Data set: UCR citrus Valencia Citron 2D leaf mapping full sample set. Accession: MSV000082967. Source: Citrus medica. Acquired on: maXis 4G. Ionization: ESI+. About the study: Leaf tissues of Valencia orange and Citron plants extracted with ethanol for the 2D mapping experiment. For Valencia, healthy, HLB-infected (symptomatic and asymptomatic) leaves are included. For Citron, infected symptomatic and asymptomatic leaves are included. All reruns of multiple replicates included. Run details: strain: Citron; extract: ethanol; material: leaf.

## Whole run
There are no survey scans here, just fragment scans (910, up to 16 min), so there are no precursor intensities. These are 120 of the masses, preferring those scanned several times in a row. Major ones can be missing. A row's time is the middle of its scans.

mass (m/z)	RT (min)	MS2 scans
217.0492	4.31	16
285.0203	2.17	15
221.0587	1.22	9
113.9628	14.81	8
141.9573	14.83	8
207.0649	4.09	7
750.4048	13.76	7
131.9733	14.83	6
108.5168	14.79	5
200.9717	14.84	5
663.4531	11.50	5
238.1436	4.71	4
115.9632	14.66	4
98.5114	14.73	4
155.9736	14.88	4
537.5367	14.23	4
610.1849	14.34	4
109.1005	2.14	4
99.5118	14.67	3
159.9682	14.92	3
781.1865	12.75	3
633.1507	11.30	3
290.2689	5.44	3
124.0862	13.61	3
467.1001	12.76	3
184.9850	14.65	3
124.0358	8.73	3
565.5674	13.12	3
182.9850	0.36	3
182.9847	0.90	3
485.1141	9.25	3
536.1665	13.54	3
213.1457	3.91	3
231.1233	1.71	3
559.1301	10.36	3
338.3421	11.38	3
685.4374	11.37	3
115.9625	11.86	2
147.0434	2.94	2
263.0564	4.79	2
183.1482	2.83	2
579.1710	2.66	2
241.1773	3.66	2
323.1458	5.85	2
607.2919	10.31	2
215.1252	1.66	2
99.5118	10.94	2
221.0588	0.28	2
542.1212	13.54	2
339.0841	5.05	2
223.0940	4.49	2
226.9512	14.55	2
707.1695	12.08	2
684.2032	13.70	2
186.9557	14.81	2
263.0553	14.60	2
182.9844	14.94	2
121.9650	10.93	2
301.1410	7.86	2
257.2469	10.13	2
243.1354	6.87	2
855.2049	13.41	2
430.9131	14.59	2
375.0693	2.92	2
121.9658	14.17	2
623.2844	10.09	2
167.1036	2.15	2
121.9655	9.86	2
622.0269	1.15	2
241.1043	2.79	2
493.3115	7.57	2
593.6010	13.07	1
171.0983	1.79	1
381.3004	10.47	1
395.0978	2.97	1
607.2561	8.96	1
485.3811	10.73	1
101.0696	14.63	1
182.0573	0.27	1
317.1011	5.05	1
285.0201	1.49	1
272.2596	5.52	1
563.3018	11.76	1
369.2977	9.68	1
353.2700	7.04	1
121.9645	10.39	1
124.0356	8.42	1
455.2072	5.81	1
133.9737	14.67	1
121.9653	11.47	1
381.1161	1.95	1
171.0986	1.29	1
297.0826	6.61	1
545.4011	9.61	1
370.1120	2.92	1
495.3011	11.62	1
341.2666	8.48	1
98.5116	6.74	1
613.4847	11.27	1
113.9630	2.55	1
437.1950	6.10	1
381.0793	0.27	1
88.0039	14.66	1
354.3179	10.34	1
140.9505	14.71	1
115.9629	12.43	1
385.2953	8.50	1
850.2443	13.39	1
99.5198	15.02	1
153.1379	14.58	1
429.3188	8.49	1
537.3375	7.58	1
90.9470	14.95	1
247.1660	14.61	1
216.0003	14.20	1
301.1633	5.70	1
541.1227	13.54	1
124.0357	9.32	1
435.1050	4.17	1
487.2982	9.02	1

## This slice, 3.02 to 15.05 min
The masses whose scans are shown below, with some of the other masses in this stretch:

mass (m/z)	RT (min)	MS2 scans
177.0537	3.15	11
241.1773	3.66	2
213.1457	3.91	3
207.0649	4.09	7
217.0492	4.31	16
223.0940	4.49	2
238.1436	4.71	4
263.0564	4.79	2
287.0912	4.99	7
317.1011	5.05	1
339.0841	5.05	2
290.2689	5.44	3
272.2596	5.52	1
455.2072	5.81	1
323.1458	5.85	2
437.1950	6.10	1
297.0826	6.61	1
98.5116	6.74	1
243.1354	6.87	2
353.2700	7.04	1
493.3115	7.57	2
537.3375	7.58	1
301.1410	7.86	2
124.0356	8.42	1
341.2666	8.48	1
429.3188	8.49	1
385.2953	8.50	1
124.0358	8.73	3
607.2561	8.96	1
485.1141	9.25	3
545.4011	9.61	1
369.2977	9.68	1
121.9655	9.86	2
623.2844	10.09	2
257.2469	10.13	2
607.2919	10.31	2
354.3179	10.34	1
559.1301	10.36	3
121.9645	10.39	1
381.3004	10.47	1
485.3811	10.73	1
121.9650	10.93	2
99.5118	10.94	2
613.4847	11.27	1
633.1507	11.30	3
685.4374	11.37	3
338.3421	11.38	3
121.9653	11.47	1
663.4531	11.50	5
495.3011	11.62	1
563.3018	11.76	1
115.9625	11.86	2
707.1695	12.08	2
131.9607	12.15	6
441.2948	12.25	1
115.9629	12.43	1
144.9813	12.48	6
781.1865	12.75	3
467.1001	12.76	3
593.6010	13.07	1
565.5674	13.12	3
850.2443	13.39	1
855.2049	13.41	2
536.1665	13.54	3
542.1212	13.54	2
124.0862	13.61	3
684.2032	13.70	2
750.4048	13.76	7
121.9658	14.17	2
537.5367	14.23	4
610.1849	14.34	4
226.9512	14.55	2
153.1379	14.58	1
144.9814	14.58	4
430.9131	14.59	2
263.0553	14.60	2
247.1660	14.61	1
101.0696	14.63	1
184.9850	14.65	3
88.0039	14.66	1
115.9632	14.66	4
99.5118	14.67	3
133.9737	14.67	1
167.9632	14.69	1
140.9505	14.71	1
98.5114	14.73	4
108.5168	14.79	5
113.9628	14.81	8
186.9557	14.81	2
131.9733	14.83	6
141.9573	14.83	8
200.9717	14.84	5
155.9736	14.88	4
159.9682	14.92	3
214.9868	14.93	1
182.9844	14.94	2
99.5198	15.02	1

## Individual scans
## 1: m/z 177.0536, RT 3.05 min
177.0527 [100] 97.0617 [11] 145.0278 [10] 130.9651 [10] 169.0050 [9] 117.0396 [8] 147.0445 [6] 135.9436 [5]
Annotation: The ion is C10H9O3+. This scan alone may not settle the call.

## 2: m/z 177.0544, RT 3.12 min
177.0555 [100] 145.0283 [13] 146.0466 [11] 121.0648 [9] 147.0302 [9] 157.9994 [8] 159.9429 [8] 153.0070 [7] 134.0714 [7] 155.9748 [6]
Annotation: C10H9O3+; most likely C10H8O3 as [M+H]+. No structure assigned.

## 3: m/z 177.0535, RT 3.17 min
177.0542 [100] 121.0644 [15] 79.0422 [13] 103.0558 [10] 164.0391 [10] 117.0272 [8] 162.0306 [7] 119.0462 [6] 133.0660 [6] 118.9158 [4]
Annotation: C10H9O3+; most likely C10H8O3 as [M+H]+. No structure assigned.

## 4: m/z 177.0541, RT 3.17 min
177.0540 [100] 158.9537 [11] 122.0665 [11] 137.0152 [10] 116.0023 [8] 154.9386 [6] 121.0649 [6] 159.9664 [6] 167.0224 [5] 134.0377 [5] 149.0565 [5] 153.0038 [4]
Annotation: Best ion formula, uncertain: C10H9O3+.

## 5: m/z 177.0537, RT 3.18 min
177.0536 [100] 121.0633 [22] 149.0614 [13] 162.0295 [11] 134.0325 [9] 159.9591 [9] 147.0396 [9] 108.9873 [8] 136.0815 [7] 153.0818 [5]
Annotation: C10H9O3+; most likely C10H8O3 as [M+H]+. No structure assigned.

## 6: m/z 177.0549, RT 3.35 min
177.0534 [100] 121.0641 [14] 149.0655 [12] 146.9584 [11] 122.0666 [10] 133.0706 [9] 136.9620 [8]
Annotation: Best ion formula, uncertain: C10H9O3+.

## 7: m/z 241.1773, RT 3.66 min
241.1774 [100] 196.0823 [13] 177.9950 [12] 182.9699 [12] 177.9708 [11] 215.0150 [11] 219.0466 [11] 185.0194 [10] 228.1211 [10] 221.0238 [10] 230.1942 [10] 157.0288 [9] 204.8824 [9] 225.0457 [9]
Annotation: The ion is C12H26NaO3+. Another ion of the same compound would help confirm this.

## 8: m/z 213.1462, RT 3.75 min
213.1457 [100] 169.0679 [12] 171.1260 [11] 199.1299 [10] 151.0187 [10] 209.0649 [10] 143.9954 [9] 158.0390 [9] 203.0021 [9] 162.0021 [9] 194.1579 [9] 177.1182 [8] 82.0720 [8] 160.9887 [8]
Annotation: Best ion formula, uncertain: C10H22NaO3+. Another ion of the same compound would help confirm this.

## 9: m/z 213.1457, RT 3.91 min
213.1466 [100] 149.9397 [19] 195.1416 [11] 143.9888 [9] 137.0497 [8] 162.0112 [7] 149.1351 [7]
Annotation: The ion is C10H22NaO3+. Another ion of the same compound would help confirm this.

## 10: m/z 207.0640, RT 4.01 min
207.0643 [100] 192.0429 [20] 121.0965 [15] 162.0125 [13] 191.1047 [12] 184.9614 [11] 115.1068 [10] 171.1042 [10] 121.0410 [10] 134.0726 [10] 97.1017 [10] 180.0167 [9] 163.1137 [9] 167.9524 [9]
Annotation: The ion is C11H11O4+. This scan alone may not settle the call.

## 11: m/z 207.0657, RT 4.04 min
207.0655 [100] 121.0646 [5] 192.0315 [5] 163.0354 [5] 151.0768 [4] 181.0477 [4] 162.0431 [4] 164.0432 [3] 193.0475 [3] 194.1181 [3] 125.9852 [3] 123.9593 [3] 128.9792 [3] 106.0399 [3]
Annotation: Best ion formula, uncertain: C11H11O4+.

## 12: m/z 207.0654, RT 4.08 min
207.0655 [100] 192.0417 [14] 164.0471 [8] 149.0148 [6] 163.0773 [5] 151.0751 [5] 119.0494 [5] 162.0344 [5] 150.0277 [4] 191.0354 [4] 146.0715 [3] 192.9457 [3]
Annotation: C11H11O4+; most likely C11H10O4 as [M+H]+. No structure assigned. (p = 0.96). Class: Coumarins and derivatives.
Annotated peaks: m/z 119.0494 C8H7O+ (C3H4O3 lost); m/z 151.0751 C9H11O2+ (C2O2 lost); m/z 207.0655 C11H11O4+ precursor

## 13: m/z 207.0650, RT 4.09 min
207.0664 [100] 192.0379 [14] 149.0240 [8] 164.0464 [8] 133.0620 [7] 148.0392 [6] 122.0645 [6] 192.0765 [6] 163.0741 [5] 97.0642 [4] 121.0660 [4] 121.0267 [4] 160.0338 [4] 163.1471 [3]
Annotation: The ion is C11H11O4+.

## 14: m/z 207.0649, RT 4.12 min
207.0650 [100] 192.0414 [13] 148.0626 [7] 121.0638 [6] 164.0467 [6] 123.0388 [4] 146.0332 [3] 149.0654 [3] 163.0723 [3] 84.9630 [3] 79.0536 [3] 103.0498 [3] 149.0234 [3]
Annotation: C11H11O4+; most likely C11H10O4 as [M+H]+. No structure assigned. (p = 0.83).
Candidates for C11H10O4 [M+H]+, with the chance of each: 7-hydroxy-5-methoxy-3-methylchromen-2-one, COc1cc(O)cc2oc(=O)c(C)cc12, p=5%; 4-hydroxy-7-methoxy-6-methylchromen-2-one, COc1cc2oc(=O)cc(O)c2cc1C, p=4%; Eugenin, COc1cc(O)c2c(=O)cc(C)oc2c1, p=4%; none of these, p=87%
Annotated peaks: m/z 79.0536 C6H7+; m/z 121.0638 C8H9O+ (C3H2O3 lost); m/z 149.0234 C8H5O3+ (C3H6O lost); m/z 207.0650 C11H11O4+ precursor

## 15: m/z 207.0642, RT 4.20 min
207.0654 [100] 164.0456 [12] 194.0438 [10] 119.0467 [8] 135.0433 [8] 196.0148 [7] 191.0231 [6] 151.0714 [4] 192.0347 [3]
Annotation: The ion is C11H11O4+. This scan alone may not settle the call.

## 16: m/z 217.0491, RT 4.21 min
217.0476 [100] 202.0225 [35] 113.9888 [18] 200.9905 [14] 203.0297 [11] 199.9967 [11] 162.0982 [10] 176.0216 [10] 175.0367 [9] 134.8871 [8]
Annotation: Best ion formula, uncertain: C12H9O4+.

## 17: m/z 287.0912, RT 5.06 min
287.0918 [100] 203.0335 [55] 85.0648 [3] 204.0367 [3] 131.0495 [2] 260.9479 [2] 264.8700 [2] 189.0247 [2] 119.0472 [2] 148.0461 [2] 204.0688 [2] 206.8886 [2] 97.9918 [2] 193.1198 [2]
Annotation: C16H15O5+; most likely C16H14O5 as [M+H]+. No structure assigned. (p = 0.98). Class: Coumarins and derivatives.
Candidates for C16H14O5 [M+H]+, with the chance of each: 4-(1-hydroxy-3-methylbut-3-enoxy)furo[3,2-g]chromen-7-one, C=C(C)CC(O)Oc1c2ccoc2cc2oc(=O)ccc12, p=12%; Oxypeucedanin, CC1(C)OC1COc1c2ccoc2cc2oc(=O)ccc12, p=7%; none of these, p=81%
Annotated peaks: m/z 85.0648 C5H9O+; m/z 131.0495 C9H7O+; m/z 203.0335 C11H7O4+ (C5H8O lost); m/z 287.0918 C16H15O5+ precursor

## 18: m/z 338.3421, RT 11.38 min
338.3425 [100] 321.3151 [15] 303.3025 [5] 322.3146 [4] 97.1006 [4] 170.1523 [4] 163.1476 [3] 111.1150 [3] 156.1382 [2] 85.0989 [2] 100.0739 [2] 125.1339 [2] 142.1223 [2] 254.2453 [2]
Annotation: Tentatively the lipid FA 22:1 amide (C22H43NO, [M+H]+). (p = 0.58).
Annotated peaks: m/z 97.1006 C7H13+; m/z 142.1223 C8H16NO+; m/z 156.1382 C9H18NO+; m/z 163.1476 C12H19+; m/z 170.1523 C10H20NO+; m/z 254.2453 C16H32NO+ (C6H12 lost); m/z 303.3025 C22H39+ (H2O + NH3 lost); m/z 321.3151 C22H41O+ (NH3 lost); m/z 338.3425 C22H44NO+ precursor

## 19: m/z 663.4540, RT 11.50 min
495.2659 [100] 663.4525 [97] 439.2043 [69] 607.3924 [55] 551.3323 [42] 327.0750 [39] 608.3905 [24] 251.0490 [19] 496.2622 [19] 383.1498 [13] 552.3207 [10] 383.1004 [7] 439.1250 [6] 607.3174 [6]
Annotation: C42H64O4P+; most likely C42H63O4P as [M+H]+. No structure assigned. (p = 0.95). Class: Organic phosphoric acids and derivatives.
Candidates for C42H63O4P [M+H]+, with the chance of each: Tris(2,4-di-tert-butylphenyl)phosphate, CC(C)(C)c1ccc(OP(=O)(Oc2ccc(C(C)(C)C)cc2C(C)(C)C)Oc2ccc(C(C)(C)C)cc2C(C)(C)C)c(C(C)(C)C)c1, p=22%; none of these, p=78%
Annotated peaks: m/z 327.0750 C18H16O4P+; m/z 439.2043 C26H32O4P+; m/z 495.2659 C30H40O4P+; m/z 607.3924 C38H56O4P+ (C4H8 lost); m/z 663.4525 C42H64O4P+ precursor

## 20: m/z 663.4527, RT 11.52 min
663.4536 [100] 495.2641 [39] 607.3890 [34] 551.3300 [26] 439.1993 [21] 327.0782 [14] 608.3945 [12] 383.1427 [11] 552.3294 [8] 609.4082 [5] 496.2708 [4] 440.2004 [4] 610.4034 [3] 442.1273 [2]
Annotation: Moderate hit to Tris(2,4-di-tert-butylphenyl)phosphate, CC(C)(C)c1ccc(OP(=O)(Oc2ccc(C(C)(C)C)cc2C(C)(C)C)Oc2ccc(C(C)(C)C)cc2C(C)(C)C)c(C(C)(C)C)c1; C42H63O4P as [M+H]+. The formula is firmer than the structure. Class: Organic acids and derivatives / Organic phosphoric acids and derivatives.
Annotated peaks: m/z 383.1427 C22H24O4P+; m/z 439.1993 C26H32O4P+; m/z 495.2641 C30H40O4P+; m/z 551.3300 C34H48O4P+; m/z 607.3890 C38H56O4P+ (C4H8 lost); m/z 663.4536 C42H64O4P+ precursor

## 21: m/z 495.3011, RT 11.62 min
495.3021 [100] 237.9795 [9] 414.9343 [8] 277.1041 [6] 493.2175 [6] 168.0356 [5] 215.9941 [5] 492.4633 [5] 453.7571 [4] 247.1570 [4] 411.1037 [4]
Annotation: The ion is C29H45NaO3P+. Another ion of the same compound would help confirm this.

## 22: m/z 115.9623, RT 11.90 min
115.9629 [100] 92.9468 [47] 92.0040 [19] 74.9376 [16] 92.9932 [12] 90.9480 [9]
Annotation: Reads as inorganic or metal-containing ion. This scan alone may not settle the call. (p = 0.72)

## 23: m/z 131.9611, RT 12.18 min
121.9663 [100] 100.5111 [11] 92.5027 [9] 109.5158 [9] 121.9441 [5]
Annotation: Reads as inorganic or metal-containing ion. This scan alone may not settle the call. (p = 0.73)

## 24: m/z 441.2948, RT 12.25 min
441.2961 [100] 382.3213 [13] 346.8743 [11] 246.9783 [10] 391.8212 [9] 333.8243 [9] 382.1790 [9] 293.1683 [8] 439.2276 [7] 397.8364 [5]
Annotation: The ion is C26H42NaO4+. Another ion of the same compound would help confirm this.

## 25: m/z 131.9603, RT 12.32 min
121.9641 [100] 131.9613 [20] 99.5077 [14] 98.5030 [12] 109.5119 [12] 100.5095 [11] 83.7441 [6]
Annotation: Reads as inorganic or metal-containing ion. This scan alone may not settle the call. (p = 0.61)

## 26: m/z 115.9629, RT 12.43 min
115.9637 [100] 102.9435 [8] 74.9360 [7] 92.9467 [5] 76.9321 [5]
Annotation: Reads as inorganic or metal-containing ion. This scan alone may not settle the call. (p = 0.71)

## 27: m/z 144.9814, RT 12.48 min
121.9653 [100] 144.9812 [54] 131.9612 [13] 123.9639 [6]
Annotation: Reads as inorganic or metal-containing ion. (p = 0.80)

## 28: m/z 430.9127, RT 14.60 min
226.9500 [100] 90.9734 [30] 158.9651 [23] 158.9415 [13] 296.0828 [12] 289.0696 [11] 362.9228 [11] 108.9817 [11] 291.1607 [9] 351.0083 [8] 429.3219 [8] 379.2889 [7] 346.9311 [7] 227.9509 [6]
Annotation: Reads as salt cluster ion. (p = 0.80)

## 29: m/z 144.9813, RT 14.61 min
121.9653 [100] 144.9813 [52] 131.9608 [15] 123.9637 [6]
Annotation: Reads as inorganic or metal-containing ion. (p = 0.80)

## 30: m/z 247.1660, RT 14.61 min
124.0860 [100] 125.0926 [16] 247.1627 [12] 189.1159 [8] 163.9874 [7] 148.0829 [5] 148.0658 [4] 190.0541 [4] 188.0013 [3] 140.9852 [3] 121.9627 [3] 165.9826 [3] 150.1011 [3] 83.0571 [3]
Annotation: The ion is C12H19N6+. This scan alone may not settle the call. (p = 0.96).
Annotated peaks: m/z 124.0860 C6H10N3+

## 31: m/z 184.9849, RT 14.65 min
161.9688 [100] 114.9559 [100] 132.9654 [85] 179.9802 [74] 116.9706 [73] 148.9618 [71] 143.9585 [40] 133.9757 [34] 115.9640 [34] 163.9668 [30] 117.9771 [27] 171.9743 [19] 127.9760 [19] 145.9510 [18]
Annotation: Reads as inorganic or metal-containing ion. (p = 0.80)

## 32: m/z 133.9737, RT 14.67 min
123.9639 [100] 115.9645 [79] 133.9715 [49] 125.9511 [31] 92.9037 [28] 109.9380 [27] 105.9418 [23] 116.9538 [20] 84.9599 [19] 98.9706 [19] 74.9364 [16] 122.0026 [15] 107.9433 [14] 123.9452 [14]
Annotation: Reads as inorganic or metal-containing ion. This scan alone may not settle the call. (p = 0.78)

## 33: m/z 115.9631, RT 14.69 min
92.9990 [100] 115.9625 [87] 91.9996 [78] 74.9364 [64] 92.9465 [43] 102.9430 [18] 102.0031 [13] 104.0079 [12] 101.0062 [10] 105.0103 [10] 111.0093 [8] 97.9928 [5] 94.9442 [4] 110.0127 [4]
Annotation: Reads as inorganic or metal-containing ion. This scan alone may not settle the call. (p = 0.77)

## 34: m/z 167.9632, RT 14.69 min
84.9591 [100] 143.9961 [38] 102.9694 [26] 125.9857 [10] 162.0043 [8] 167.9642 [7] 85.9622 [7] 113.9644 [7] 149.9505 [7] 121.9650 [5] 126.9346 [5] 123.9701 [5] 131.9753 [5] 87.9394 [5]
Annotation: Reads as inorganic or metal-containing ion. (p = 0.80)

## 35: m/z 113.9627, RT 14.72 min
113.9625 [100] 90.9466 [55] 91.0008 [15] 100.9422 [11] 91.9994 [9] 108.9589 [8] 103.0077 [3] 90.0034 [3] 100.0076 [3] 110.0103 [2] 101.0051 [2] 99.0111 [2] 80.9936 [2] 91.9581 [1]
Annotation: Likely iron adduct ion: FeC2H4NO+. This scan alone may not settle the call. (p = 0.94)

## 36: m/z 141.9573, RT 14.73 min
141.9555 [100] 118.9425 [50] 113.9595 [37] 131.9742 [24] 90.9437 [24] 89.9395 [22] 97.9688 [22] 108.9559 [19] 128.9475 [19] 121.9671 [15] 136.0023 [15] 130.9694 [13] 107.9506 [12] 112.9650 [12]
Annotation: Reads as inorganic or metal-containing ion. This scan alone may not settle the call. (p = 0.78)

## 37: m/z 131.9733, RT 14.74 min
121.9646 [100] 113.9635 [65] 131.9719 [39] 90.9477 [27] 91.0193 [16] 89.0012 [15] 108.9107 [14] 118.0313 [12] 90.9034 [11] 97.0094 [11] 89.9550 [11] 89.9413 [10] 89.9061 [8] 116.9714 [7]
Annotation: Likely iron adduct ion: FeC2H6NO2+. This scan alone may not settle the call. (p = 0.95)

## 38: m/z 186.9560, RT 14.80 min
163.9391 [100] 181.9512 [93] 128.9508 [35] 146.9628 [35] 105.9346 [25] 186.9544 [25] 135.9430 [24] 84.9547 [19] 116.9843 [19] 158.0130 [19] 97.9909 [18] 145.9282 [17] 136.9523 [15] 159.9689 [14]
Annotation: Reads as inorganic or metal-containing ion. This scan alone may not settle the call. (p = 0.78)

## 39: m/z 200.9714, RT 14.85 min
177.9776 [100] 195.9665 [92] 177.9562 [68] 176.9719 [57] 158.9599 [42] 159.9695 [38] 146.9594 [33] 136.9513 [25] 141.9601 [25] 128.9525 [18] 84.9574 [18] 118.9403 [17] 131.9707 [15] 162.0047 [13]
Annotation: Reads as inorganic or metal-containing ion. (p = 0.80)

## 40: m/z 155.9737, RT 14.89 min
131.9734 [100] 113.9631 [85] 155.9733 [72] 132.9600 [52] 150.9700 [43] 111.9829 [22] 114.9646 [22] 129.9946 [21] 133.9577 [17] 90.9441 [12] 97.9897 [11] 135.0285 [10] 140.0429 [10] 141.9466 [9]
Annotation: Reads as inorganic or metal-containing ion. (p = 0.80)

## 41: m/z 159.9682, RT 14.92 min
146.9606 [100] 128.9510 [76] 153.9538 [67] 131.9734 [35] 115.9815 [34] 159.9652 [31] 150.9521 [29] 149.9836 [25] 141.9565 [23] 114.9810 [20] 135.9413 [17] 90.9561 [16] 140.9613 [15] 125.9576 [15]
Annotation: Reads as inorganic or metal-containing ion. This scan alone may not settle the call. (p = 0.78)

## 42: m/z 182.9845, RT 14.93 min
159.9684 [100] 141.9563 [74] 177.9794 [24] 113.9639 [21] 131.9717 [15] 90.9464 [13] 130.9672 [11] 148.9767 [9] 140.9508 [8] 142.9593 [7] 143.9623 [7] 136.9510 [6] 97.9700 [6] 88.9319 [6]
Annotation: Reads as inorganic or metal-containing ion. (p = 0.80)

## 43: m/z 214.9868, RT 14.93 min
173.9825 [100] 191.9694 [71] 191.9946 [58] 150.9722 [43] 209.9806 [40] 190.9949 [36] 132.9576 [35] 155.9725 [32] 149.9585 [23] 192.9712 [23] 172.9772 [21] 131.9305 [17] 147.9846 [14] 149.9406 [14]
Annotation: Reads as inorganic or metal-containing ion. This scan alone may not settle the call. (p = 0.78)

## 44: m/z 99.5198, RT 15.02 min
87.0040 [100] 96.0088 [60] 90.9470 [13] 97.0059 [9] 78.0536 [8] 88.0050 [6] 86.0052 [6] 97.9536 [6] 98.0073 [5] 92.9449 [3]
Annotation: Unassigned.

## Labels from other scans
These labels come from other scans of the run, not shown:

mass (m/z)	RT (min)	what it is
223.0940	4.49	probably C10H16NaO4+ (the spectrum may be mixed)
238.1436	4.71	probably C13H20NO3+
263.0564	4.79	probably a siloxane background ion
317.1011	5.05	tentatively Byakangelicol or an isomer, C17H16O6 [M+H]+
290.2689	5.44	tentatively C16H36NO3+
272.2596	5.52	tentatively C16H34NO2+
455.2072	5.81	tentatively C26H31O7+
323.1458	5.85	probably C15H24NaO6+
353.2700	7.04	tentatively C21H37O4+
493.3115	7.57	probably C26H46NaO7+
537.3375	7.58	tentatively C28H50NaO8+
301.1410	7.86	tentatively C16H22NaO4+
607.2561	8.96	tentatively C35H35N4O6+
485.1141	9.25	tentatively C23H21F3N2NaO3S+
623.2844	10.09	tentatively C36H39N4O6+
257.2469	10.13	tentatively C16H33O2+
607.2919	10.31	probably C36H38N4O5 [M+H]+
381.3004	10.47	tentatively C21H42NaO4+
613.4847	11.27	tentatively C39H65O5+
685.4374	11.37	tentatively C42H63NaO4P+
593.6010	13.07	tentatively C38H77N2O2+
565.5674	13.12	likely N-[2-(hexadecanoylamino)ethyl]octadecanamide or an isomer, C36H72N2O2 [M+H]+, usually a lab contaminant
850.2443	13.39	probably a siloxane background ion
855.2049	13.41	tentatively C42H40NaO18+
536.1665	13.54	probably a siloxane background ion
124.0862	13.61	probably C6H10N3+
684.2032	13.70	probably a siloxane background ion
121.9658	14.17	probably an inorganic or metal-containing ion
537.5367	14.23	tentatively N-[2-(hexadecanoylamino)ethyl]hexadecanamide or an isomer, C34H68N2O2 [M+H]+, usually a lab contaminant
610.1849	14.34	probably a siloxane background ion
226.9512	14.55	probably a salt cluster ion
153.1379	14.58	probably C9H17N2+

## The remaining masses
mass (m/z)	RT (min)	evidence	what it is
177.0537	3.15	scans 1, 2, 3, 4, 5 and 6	probably C10H8O3 [M+H]+
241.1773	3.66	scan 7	probably C12H26NaO3+
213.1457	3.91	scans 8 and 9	tentatively C10H22NaO3+
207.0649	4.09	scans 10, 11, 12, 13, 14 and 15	probably C11H10O4 [M+H]+
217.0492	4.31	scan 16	tentatively C12H9O4+
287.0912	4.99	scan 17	probably C16H14O5 [M+H]+
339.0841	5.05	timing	probably [M+Na]+ of the molecule that gives 317.1011 (tentatively Byakangelicol or an isomer)
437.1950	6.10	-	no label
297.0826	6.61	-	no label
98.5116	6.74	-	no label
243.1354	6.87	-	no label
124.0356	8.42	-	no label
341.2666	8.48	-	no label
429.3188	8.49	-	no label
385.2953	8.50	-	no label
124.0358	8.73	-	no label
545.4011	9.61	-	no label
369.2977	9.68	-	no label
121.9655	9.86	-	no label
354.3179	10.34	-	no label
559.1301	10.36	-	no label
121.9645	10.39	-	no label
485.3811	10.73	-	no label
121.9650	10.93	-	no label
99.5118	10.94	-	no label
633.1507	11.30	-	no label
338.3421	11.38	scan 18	tentatively FA 22:1 amide, C22H43NO [M+H]+, usually a lab contaminant
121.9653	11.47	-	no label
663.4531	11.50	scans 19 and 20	tentatively Tris(2,4-di-tert-butylphenyl)phosphate or an isomer, C42H63O4P [M+H]+, usually a lab contaminant
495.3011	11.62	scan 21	probably C29H45NaO3P+
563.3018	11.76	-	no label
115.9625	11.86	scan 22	probably an inorganic or metal-containing ion
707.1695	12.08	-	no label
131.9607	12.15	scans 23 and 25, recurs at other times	probably an inorganic or metal-containing ion (perhaps background, or a peak's tail)
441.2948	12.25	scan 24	probably C26H42NaO4+
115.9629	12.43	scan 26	probably an inorganic or metal-containing ion
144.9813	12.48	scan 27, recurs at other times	probably an inorganic or metal-containing ion (perhaps background, or a peak's tail)
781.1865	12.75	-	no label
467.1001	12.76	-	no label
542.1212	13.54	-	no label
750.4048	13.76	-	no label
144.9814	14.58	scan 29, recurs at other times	probably an inorganic or metal-containing ion (perhaps background, or a peak's tail)
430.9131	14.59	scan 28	probably a salt cluster ion
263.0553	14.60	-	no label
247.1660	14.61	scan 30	probably C12H19N6+
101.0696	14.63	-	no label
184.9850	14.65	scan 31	probably an inorganic or metal-containing ion
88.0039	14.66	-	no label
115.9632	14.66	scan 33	probably an inorganic or metal-containing ion
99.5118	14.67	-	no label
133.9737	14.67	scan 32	probably an inorganic or metal-containing ion
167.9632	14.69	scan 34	probably an inorganic or metal-containing ion
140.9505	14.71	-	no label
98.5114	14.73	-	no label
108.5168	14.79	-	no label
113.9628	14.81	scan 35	probably an iron adduct ion
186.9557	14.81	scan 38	probably an inorganic or metal-containing ion
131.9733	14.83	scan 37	probably an iron adduct ion
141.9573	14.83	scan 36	probably an inorganic or metal-containing ion
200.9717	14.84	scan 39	probably an inorganic or metal-containing ion
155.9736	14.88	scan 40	probably an inorganic or metal-containing ion
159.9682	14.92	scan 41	probably an inorganic or metal-containing ion
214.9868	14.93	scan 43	probably an inorganic or metal-containing ion
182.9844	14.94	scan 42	probably an inorganic or metal-containing ion
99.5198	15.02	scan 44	no label

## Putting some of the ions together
- At 5.05 min, 2 masses probably come from one molecule, tentatively Byakangelicol or an isomer (C17H16O6): 317.1011 [M+H]+ and 339.0841 [M+Na]+.